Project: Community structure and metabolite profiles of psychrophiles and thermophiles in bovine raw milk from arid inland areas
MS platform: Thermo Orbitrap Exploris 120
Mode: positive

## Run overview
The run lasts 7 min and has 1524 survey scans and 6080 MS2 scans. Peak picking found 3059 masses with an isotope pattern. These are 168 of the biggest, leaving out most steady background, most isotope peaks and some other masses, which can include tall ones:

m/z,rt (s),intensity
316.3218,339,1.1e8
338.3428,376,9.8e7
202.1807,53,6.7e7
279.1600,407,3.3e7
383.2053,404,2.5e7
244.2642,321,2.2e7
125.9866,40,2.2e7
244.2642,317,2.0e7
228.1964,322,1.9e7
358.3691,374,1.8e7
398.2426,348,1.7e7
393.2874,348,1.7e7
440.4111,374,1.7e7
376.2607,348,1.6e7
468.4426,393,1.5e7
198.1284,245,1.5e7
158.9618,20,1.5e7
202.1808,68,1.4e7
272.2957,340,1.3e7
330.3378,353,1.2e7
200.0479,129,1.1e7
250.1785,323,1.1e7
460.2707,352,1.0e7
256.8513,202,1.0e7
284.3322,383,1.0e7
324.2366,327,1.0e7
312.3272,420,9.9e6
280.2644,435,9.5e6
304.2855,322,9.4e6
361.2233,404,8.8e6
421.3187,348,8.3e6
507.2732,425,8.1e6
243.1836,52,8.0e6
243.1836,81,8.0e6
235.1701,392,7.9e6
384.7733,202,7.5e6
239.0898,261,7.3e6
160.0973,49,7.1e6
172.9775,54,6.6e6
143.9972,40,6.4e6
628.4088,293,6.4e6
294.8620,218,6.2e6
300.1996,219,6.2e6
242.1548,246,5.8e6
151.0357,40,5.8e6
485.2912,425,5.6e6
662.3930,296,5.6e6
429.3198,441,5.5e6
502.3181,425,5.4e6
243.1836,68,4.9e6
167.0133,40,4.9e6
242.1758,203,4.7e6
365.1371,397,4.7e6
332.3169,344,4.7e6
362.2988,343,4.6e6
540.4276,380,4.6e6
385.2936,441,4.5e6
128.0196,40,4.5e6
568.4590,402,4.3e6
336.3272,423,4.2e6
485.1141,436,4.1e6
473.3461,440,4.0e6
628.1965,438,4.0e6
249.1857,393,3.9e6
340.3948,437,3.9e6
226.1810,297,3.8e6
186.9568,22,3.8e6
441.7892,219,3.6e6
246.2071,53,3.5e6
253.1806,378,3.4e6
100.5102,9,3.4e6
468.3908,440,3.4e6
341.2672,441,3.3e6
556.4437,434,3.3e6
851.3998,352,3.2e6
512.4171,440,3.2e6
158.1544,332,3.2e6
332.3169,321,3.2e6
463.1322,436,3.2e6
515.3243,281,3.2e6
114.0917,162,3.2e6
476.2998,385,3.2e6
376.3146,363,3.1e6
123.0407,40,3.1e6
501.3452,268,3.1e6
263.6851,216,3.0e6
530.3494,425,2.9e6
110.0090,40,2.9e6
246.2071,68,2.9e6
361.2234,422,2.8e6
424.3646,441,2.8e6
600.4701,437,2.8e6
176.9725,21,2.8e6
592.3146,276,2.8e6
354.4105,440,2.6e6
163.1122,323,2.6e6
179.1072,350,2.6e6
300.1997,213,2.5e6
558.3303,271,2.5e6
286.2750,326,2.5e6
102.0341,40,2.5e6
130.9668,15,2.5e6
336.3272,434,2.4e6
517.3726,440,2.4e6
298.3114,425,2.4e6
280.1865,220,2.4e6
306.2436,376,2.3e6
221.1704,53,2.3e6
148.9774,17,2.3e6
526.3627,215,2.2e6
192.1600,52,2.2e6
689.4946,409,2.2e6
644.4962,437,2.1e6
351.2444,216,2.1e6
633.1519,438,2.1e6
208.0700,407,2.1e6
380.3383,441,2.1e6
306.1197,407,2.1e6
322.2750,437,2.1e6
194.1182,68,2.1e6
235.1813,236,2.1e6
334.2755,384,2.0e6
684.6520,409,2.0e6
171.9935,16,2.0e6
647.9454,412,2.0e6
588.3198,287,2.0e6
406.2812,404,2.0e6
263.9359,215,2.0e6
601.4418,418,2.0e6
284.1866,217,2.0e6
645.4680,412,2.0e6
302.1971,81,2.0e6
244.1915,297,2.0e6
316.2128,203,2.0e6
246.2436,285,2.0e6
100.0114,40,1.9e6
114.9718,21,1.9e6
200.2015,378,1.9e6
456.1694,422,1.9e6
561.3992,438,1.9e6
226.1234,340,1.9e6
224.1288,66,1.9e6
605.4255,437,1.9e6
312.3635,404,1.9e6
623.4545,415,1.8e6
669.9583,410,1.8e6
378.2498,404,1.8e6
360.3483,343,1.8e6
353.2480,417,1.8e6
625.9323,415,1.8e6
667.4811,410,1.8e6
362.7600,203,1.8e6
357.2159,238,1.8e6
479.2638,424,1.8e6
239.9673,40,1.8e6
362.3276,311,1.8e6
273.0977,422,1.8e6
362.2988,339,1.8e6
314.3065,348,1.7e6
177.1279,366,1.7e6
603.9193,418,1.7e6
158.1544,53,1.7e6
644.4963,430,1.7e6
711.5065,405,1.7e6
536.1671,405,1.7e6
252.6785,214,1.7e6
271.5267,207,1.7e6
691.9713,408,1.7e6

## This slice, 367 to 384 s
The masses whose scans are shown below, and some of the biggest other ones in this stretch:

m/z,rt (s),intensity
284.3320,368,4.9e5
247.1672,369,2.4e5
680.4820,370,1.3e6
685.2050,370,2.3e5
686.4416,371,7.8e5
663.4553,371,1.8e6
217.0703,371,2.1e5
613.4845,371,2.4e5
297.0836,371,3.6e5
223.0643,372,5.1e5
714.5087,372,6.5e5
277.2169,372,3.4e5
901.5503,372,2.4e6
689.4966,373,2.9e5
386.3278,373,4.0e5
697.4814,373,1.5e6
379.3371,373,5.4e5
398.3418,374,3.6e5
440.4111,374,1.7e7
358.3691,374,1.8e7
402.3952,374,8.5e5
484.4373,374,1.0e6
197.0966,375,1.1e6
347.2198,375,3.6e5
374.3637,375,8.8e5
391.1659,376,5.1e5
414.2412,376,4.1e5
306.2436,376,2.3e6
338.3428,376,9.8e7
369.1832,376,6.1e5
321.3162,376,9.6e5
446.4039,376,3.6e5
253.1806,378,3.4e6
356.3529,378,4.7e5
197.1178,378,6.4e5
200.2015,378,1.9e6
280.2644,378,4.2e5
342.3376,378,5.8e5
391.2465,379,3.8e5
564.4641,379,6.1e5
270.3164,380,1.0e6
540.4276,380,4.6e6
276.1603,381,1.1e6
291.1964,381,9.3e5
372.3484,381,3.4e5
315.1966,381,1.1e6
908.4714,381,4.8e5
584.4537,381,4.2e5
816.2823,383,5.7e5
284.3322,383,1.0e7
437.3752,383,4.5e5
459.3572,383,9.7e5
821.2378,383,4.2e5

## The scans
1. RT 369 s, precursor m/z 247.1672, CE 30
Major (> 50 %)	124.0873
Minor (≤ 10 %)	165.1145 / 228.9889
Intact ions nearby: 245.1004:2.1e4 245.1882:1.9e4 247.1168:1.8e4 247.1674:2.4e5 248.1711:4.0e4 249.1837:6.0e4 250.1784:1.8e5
Tentative composition C12H19N6+. Estimated probability 0.70.
Assigned peaks:
  124.0873 = C6H10N3+
  165.1145 = C8H13N4+

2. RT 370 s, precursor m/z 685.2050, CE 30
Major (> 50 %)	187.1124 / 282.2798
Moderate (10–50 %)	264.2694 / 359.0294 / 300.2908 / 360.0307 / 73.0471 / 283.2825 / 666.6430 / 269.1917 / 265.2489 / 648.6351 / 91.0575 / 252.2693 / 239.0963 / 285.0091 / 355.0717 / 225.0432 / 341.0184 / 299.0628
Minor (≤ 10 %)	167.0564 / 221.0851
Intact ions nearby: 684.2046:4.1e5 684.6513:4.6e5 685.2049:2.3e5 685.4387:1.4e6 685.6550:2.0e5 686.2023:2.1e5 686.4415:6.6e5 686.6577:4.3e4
Reads as siloxane background ion. Estimated probability 0.95. The spectrum may be mixed.

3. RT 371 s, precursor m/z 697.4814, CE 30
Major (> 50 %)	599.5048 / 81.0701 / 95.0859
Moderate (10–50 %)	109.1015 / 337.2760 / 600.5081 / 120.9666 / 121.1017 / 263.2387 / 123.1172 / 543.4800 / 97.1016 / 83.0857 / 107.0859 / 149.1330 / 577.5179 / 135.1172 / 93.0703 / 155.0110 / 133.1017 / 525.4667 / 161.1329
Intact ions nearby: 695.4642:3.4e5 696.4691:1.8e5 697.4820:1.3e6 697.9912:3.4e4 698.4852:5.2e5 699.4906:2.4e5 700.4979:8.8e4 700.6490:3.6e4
A weak lead: PA 36:4, C39H69O8P, [M+H]+. Estimated probability 0.55.
Assigned peaks:
  81.0701 = C6H9+
  83.0857 = C6H11+
  93.0703 = C7H9+
  95.0859 = C7H11+
  97.1016 = C7H13+
  107.0859 = C8H11+
  109.1015 = C8H13+
  121.1017 = C9H13+
  123.1172 = C9H15+
  133.1017 = C10H13+
  135.1172 = C10H15+
  149.1330 = C11H17+
  155.0110 = C3H8O5P+
  161.1329 = C12H17+
  263.2387 = C18H31O+
  525.4667 = C36H61O2+
  543.4800 = C36H63O3+
  599.5048 = C39H67O4+

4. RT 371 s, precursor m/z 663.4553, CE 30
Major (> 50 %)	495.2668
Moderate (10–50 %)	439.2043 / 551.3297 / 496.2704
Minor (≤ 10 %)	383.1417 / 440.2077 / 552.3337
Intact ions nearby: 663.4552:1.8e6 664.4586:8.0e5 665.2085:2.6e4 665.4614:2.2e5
[M+H]+ of C42H63O4P, probably Tris(2,4-di-tert-butylphenyl)phosphate, CC(C)(C)c1ccc(OP(=O)(Oc2ccc(C(C)(C)C)cc2C(C)(C)C)Oc2ccc(C(C)(C)C)cc2C(C)(C)C)c(C(C)(C)C)c1. Estimated probability 0.83. Class: Organic phosphoric acids and derivatives.
Possible structures for C42H63O4P [M+H]+ (probability):
  0.83 Tris(2,4-di-tert-butylphenyl)phosphate, CC(C)(C)c1ccc(OP(=O)(Oc2ccc(C(C)(C)C)cc2C(C)(C)C)Oc2ccc(C(C)(C)C)cc2C(C)(C)C)c(C(C)(C)C)c1
  0.17 other
Assigned peaks:
  383.1417 = C22H24O4P+
  439.2043 = C26H32O4P+
  495.2668 = C30H40O4P+
  551.3297 = C34H48O4P+

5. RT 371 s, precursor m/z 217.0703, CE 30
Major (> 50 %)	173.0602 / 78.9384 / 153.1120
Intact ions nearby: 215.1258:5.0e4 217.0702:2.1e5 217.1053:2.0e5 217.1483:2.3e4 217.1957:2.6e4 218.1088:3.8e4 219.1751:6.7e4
Tentative composition C8H10N4NaO2+. This ion alone may not settle the call. The spectrum may be mixed.

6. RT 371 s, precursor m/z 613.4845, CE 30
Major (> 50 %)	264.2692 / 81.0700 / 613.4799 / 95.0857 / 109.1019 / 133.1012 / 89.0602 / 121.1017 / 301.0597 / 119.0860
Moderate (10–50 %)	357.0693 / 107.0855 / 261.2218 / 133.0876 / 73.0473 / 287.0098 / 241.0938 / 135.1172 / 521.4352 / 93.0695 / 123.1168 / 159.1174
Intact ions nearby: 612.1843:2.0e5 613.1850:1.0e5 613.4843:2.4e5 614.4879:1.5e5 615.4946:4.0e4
Fragments with one fitting formula: 159.1174 C12H15+, 135.1172 C10H15+, 133.1012 C10H13+, 123.1168 C9H15+, 121.1017 C9H13+, 119.0860 C9H11+, 109.1019 C8H13+, 107.0855 C8H11+, 95.0857 C7H11+, 89.0602 C4H9O2+, 81.0700 C6H9+.

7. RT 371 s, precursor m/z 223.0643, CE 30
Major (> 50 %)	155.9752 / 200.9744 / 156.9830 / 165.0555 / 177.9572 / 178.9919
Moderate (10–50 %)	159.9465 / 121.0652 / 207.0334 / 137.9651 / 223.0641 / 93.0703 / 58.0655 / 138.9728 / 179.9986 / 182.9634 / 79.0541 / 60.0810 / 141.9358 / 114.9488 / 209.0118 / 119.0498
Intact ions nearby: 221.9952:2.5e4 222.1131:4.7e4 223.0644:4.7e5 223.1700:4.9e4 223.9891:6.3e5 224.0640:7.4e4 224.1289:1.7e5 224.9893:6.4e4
Reads as metal adduct ion. Estimated probability 0.57.

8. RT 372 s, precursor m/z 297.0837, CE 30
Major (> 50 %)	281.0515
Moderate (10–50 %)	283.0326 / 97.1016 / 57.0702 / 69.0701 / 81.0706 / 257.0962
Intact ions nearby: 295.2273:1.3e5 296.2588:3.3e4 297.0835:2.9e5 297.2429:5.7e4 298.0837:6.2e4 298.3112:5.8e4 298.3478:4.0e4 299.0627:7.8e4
Reads as siloxane background ion. A better scan would help confirm this. Estimated probability 0.93.

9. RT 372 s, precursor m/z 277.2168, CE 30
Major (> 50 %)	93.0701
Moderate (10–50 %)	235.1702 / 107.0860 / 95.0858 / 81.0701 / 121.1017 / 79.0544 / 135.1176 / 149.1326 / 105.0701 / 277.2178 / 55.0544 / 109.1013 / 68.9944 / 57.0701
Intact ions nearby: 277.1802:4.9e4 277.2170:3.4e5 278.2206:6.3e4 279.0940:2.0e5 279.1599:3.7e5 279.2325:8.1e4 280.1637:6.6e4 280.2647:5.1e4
The ion is C18H29O2+. Estimated probability 1.00.
Assigned peaks:
  55.0544 = C4H7+
  57.0701 = C4H9+
  79.0544 = C6H7+
  81.0701 = C6H9+
  93.0701 = C7H9+
  95.0858 = C7H11+
  105.0701 = C8H9+
  107.0860 = C8H11+
  109.1013 = C8H13+
  121.1017 = C9H13+
  135.1176 = C10H15+
  149.1326 = C11H17+
  235.1702 = C15H23O2+
  277.2178 = C18H29O2+ precursor

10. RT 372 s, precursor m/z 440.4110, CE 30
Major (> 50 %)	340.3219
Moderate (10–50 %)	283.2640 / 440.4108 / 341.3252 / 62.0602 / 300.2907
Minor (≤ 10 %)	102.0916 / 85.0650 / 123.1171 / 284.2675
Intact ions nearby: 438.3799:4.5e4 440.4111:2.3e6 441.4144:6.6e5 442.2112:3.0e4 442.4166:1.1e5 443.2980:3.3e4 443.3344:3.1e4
Likely formula C27H53NO3 ([M+H]+, ion C27H54NO3+). Estimated probability 0.97. Class: Fatty Acyls.
Possible structures for C27H53NO3 [M+H]+ (probability):
  0.20 CCCCCCCCCCCCCCCC(=O)OCCN1C(C)(C)CC(O)CC1(C)C (in silico)
  0.80 other
Assigned peaks:
  62.0602 = C2H8NO+
  85.0650 = C5H9O+
  102.0916 = C5H12NO+
  123.1171 = C9H15+
  283.2640 = C18H35O2+
  300.2907 = C18H38NO2+
  340.3219 = C21H42NO2+
  440.4108 = C27H54NO3+ precursor

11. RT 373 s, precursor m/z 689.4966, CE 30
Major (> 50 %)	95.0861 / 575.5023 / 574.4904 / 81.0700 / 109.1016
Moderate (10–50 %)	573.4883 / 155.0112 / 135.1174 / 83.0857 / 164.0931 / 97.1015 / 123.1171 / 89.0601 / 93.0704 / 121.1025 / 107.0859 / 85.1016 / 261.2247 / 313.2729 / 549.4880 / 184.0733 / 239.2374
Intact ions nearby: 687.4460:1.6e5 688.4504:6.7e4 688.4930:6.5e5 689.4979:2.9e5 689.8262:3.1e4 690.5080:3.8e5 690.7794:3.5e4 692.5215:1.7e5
Tentative composition C37H71NO8P+. Estimated probability 0.89. Class: Glycerophospholipids. What was isolated is the M+1 isotope of that ion.

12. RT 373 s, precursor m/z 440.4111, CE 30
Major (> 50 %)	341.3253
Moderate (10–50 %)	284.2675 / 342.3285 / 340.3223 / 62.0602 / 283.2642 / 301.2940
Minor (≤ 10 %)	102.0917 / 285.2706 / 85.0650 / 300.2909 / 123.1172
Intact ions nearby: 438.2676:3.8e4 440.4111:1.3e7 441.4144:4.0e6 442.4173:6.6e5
Tentative composition C27H54NO3+. Some main peaks are unassigned, so the spectrum may be mixed.

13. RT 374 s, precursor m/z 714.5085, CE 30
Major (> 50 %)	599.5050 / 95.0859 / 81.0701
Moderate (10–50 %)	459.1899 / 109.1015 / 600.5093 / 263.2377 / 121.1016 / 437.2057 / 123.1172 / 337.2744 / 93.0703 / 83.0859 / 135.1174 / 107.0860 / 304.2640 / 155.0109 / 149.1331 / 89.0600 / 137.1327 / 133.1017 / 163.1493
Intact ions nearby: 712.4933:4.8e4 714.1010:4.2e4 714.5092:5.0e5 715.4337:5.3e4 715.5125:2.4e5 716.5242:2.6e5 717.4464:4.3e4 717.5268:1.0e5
Tentative composition C39H73NO8P+. Estimated probability 0.86. Class: Glycerophospholipids.
Assigned peaks:
  81.0701 = C6H9+
  83.0859 = C6H11+
  93.0703 = C7H9+
  95.0859 = C7H11+
  107.0860 = C8H11+
  109.1015 = C8H13+
  121.1016 = C9H13+
  123.1172 = C9H15+
  133.1017 = C10H13+
  135.1174 = C10H15+
  137.1327 = C10H17+
  149.1331 = C11H17+
  155.0109 = C3H8O5P+
  163.1493 = C12H19+
  263.2377 = C18H31O+
  304.2640 = C20H34NO+
  337.2744 = C21H37O3+

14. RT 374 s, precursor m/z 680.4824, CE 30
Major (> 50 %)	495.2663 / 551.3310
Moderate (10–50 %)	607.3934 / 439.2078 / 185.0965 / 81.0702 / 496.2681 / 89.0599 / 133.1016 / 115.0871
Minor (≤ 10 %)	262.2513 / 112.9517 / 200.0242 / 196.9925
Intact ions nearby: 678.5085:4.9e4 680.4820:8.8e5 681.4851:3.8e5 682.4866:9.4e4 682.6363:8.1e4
[M+NH4]+ of C42H63O4P; best candidate, uncertain: Tris(2,4-di-tert-butylphenyl)phosphate, CC(C)(C)c1ccc(OP(=O)(Oc2ccc(C(C)(C)C)cc2C(C)(C)C)Oc2ccc(C(C)(C)C)cc2C(C)(C)C)c(C(C)(C)C)c1. Estimated probability 0.59.
Possible structures for C42H63O4P [M+NH4]+ (probability):
  0.59 Tris(2,4-di-tert-butylphenyl)phosphate, CC(C)(C)c1ccc(OP(=O)(Oc2ccc(C(C)(C)C)cc2C(C)(C)C)Oc2ccc(C(C)(C)C)cc2C(C)(C)C)c(C(C)(C)C)c1
  0.41 other
Assigned peaks:
  81.0702 = C6H9+
  133.1016 = C10H13+
  185.0965 = C13H13O+
  495.2663 = C30H40O4P+
  551.3310 = C34H48O4P+
  607.3934 = C38H56O4P+

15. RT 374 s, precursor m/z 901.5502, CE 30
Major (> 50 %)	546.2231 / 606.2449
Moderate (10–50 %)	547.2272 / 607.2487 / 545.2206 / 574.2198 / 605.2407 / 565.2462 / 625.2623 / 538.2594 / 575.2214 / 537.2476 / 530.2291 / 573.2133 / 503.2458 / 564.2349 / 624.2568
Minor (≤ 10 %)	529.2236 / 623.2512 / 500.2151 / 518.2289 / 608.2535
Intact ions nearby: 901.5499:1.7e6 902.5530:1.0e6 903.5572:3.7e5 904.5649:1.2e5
Tentative composition C55H73N4O7+. A better scan would help confirm this.

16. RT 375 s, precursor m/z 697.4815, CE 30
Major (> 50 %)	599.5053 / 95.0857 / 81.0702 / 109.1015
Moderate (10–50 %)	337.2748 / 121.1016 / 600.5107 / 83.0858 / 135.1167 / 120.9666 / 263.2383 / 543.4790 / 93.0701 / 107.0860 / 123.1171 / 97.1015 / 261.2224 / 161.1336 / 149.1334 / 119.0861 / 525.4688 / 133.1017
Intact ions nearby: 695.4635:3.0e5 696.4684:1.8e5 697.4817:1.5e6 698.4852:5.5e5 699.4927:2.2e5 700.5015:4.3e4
A weak lead: PA 36:4, C39H69O8P, [M+H]+. Estimated probability 0.56.
Assigned peaks:
  81.0702 = C6H9+
  83.0858 = C6H11+
  93.0701 = C7H9+
  95.0857 = C7H11+
  97.1015 = C7H13+
  107.0860 = C8H11+
  109.1015 = C8H13+
  119.0861 = C9H11+
  121.1016 = C9H13+
  123.1171 = C9H15+
  133.1017 = C10H13+
  135.1167 = C10H15+
  149.1334 = C11H17+
  161.1336 = C12H17+
  261.2224 = C18H29O+
  263.2383 = C18H31O+
  337.2748 = C21H37O3+
  525.4688 = C36H61O2+
  543.4790 = C36H63O3+
  599.5053 = C39H67O4+

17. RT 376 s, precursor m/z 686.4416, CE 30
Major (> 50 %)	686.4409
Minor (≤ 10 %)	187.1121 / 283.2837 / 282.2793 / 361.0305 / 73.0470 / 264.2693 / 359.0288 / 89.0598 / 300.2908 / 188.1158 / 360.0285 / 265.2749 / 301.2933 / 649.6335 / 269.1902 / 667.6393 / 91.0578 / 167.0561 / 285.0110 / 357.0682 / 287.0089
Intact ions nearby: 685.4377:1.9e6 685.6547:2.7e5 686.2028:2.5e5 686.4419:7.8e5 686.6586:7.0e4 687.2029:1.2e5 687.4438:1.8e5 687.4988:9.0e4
Fragments with one fitting formula: 89.0598 C4H9O2+. The spectrum may be mixed.

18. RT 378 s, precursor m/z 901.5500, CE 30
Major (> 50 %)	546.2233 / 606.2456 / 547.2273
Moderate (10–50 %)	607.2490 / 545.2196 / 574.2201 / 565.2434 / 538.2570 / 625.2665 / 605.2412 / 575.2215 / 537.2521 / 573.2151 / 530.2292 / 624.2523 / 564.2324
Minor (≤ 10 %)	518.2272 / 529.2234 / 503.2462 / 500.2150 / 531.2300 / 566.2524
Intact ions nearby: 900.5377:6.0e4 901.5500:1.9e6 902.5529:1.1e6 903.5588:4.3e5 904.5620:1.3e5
Tentative composition C55H73N4O7+. A better scan would help confirm this.

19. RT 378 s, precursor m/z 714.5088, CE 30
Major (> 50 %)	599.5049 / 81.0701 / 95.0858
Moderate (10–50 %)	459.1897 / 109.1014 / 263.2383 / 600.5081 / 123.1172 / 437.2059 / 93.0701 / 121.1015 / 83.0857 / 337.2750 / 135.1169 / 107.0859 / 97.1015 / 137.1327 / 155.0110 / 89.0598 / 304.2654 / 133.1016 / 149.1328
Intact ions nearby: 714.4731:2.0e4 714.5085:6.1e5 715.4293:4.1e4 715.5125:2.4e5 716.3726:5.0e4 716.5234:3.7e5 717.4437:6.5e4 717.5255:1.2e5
Tentative composition C39H73NO8P+. Estimated probability 0.86. Class: Glycerophospholipids.
Assigned peaks:
  81.0701 = C6H9+
  83.0857 = C6H11+
  93.0701 = C7H9+
  95.0858 = C7H11+
  97.1015 = C7H13+
  107.0859 = C8H11+
  109.1014 = C8H13+
  121.1015 = C9H13+
  123.1172 = C9H15+
  133.1016 = C10H13+
  135.1169 = C10H15+
  137.1327 = C10H17+
  149.1328 = C11H17+
  155.0110 = C3H8O5P+
  263.2383 = C18H31O+
  304.2654 = C20H34NO+
  337.2750 = C21H37O3+

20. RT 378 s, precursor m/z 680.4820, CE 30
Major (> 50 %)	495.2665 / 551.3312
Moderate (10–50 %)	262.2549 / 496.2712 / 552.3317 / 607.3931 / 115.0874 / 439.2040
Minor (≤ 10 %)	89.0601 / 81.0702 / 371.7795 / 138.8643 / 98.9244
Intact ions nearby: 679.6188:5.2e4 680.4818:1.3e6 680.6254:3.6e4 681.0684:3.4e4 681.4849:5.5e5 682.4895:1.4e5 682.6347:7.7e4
[M+NH4]+ of C42H63O4P; best candidate, uncertain: Tris(2,4-di-tert-butylphenyl)phosphate, CC(C)(C)c1ccc(OP(=O)(Oc2ccc(C(C)(C)C)cc2C(C)(C)C)Oc2ccc(C(C)(C)C)cc2C(C)(C)C)c(C(C)(C)C)c1. Estimated probability 0.60. Class: Organic phosphoric acids and derivatives.
Possible structures for C42H63O4P [M+NH4]+ (probability):
  0.60 Tris(2,4-di-tert-butylphenyl)phosphate, CC(C)(C)c1ccc(OP(=O)(Oc2ccc(C(C)(C)C)cc2C(C)(C)C)Oc2ccc(C(C)(C)C)cc2C(C)(C)C)c(C(C)(C)C)c1
  0.40 other
Assigned peaks:
  81.0702 = C6H9+
  439.2040 = C26H32O4P+
  495.2665 = C30H40O4P+
  551.3312 = C34H48O4P+
  607.3931 = C38H56O4P+

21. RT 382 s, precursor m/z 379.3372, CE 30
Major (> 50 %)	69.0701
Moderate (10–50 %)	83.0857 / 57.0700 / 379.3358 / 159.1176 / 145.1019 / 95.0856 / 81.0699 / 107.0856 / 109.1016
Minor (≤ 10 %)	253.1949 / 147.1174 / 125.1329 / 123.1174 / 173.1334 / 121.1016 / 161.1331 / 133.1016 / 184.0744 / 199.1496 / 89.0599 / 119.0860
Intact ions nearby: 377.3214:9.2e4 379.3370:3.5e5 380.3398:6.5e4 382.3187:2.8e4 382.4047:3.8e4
Tentative composition C28H43+. Estimated probability 0.81.
Assigned peaks:
  57.0700 = C4H9+
  69.0701 = C5H9+
  81.0699 = C6H9+
  83.0857 = C6H11+
  95.0856 = C7H11+
  107.0856 = C8H11+
  109.1016 = C8H13+
  119.0860 = C9H11+
  121.1016 = C9H13+
  123.1174 = C9H15+
  125.1329 = C9H17+
  133.1016 = C10H13+
  145.1019 = C11H13+
  147.1174 = C11H15+
  159.1176 = C12H15+
  161.1331 = C12H17+
  173.1334 = C13H17+
  199.1496 = C15H19+
  379.3358 = C28H43+ precursor

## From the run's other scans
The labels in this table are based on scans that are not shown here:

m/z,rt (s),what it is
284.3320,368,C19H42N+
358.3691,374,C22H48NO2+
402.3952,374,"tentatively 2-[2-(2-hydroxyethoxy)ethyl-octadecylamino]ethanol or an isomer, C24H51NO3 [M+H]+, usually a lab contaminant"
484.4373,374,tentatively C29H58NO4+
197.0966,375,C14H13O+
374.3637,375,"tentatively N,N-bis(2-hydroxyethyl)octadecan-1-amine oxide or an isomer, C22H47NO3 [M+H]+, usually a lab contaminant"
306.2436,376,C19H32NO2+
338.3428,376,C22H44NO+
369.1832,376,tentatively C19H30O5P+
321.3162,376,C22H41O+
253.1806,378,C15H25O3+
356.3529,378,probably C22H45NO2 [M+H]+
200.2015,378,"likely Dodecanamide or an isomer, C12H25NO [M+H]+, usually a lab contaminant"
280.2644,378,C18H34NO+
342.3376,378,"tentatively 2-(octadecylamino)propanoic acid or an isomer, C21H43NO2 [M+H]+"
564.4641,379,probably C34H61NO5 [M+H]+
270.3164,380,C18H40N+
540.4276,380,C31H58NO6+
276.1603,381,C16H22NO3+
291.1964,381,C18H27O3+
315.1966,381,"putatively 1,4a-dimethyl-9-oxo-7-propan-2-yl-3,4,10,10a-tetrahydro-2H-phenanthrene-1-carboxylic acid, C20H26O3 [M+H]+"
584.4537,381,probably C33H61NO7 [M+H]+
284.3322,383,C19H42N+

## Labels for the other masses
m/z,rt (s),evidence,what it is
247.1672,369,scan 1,tentatively C12H19N6+
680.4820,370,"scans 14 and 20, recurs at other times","tentatively Tris(2,4-di-tert-butylphenyl)phosphate, C42H63O4P [M+NH4]+, usually a lab contaminant (perhaps background, or a peak's tail)"
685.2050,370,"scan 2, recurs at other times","probably a siloxane background ion (perhaps background, or a peak's tail)"
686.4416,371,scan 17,not assigned
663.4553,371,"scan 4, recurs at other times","likely Tris(2,4-di-tert-butylphenyl)phosphate, C42H63O4P [M+H]+, usually a lab contaminant (perhaps background, or a peak's tail)"
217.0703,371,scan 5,tentatively C8H10N4NaO2+ (the spectrum may be mixed)
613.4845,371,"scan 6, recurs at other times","not assigned (perhaps background, or a peak's tail)"
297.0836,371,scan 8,probably a siloxane background ion
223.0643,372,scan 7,probably a metal adduct ion
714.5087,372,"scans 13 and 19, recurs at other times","tentatively C39H73NO8P+ (perhaps background, or a peak's tail)"
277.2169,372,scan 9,C18H29O2+
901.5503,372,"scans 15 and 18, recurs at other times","tentatively C55H73N4O7+ (perhaps background, or a peak's tail)"
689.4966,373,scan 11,perhaps an isotope peak of C37H71NO8P+
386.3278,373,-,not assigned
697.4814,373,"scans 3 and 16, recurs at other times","tentatively PA 36:4, C39H69O8P [M+H]+ (perhaps background, or a peak's tail)"
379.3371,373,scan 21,tentatively C28H43+
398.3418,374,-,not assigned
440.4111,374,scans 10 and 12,probably C27H53NO3 [M+H]+
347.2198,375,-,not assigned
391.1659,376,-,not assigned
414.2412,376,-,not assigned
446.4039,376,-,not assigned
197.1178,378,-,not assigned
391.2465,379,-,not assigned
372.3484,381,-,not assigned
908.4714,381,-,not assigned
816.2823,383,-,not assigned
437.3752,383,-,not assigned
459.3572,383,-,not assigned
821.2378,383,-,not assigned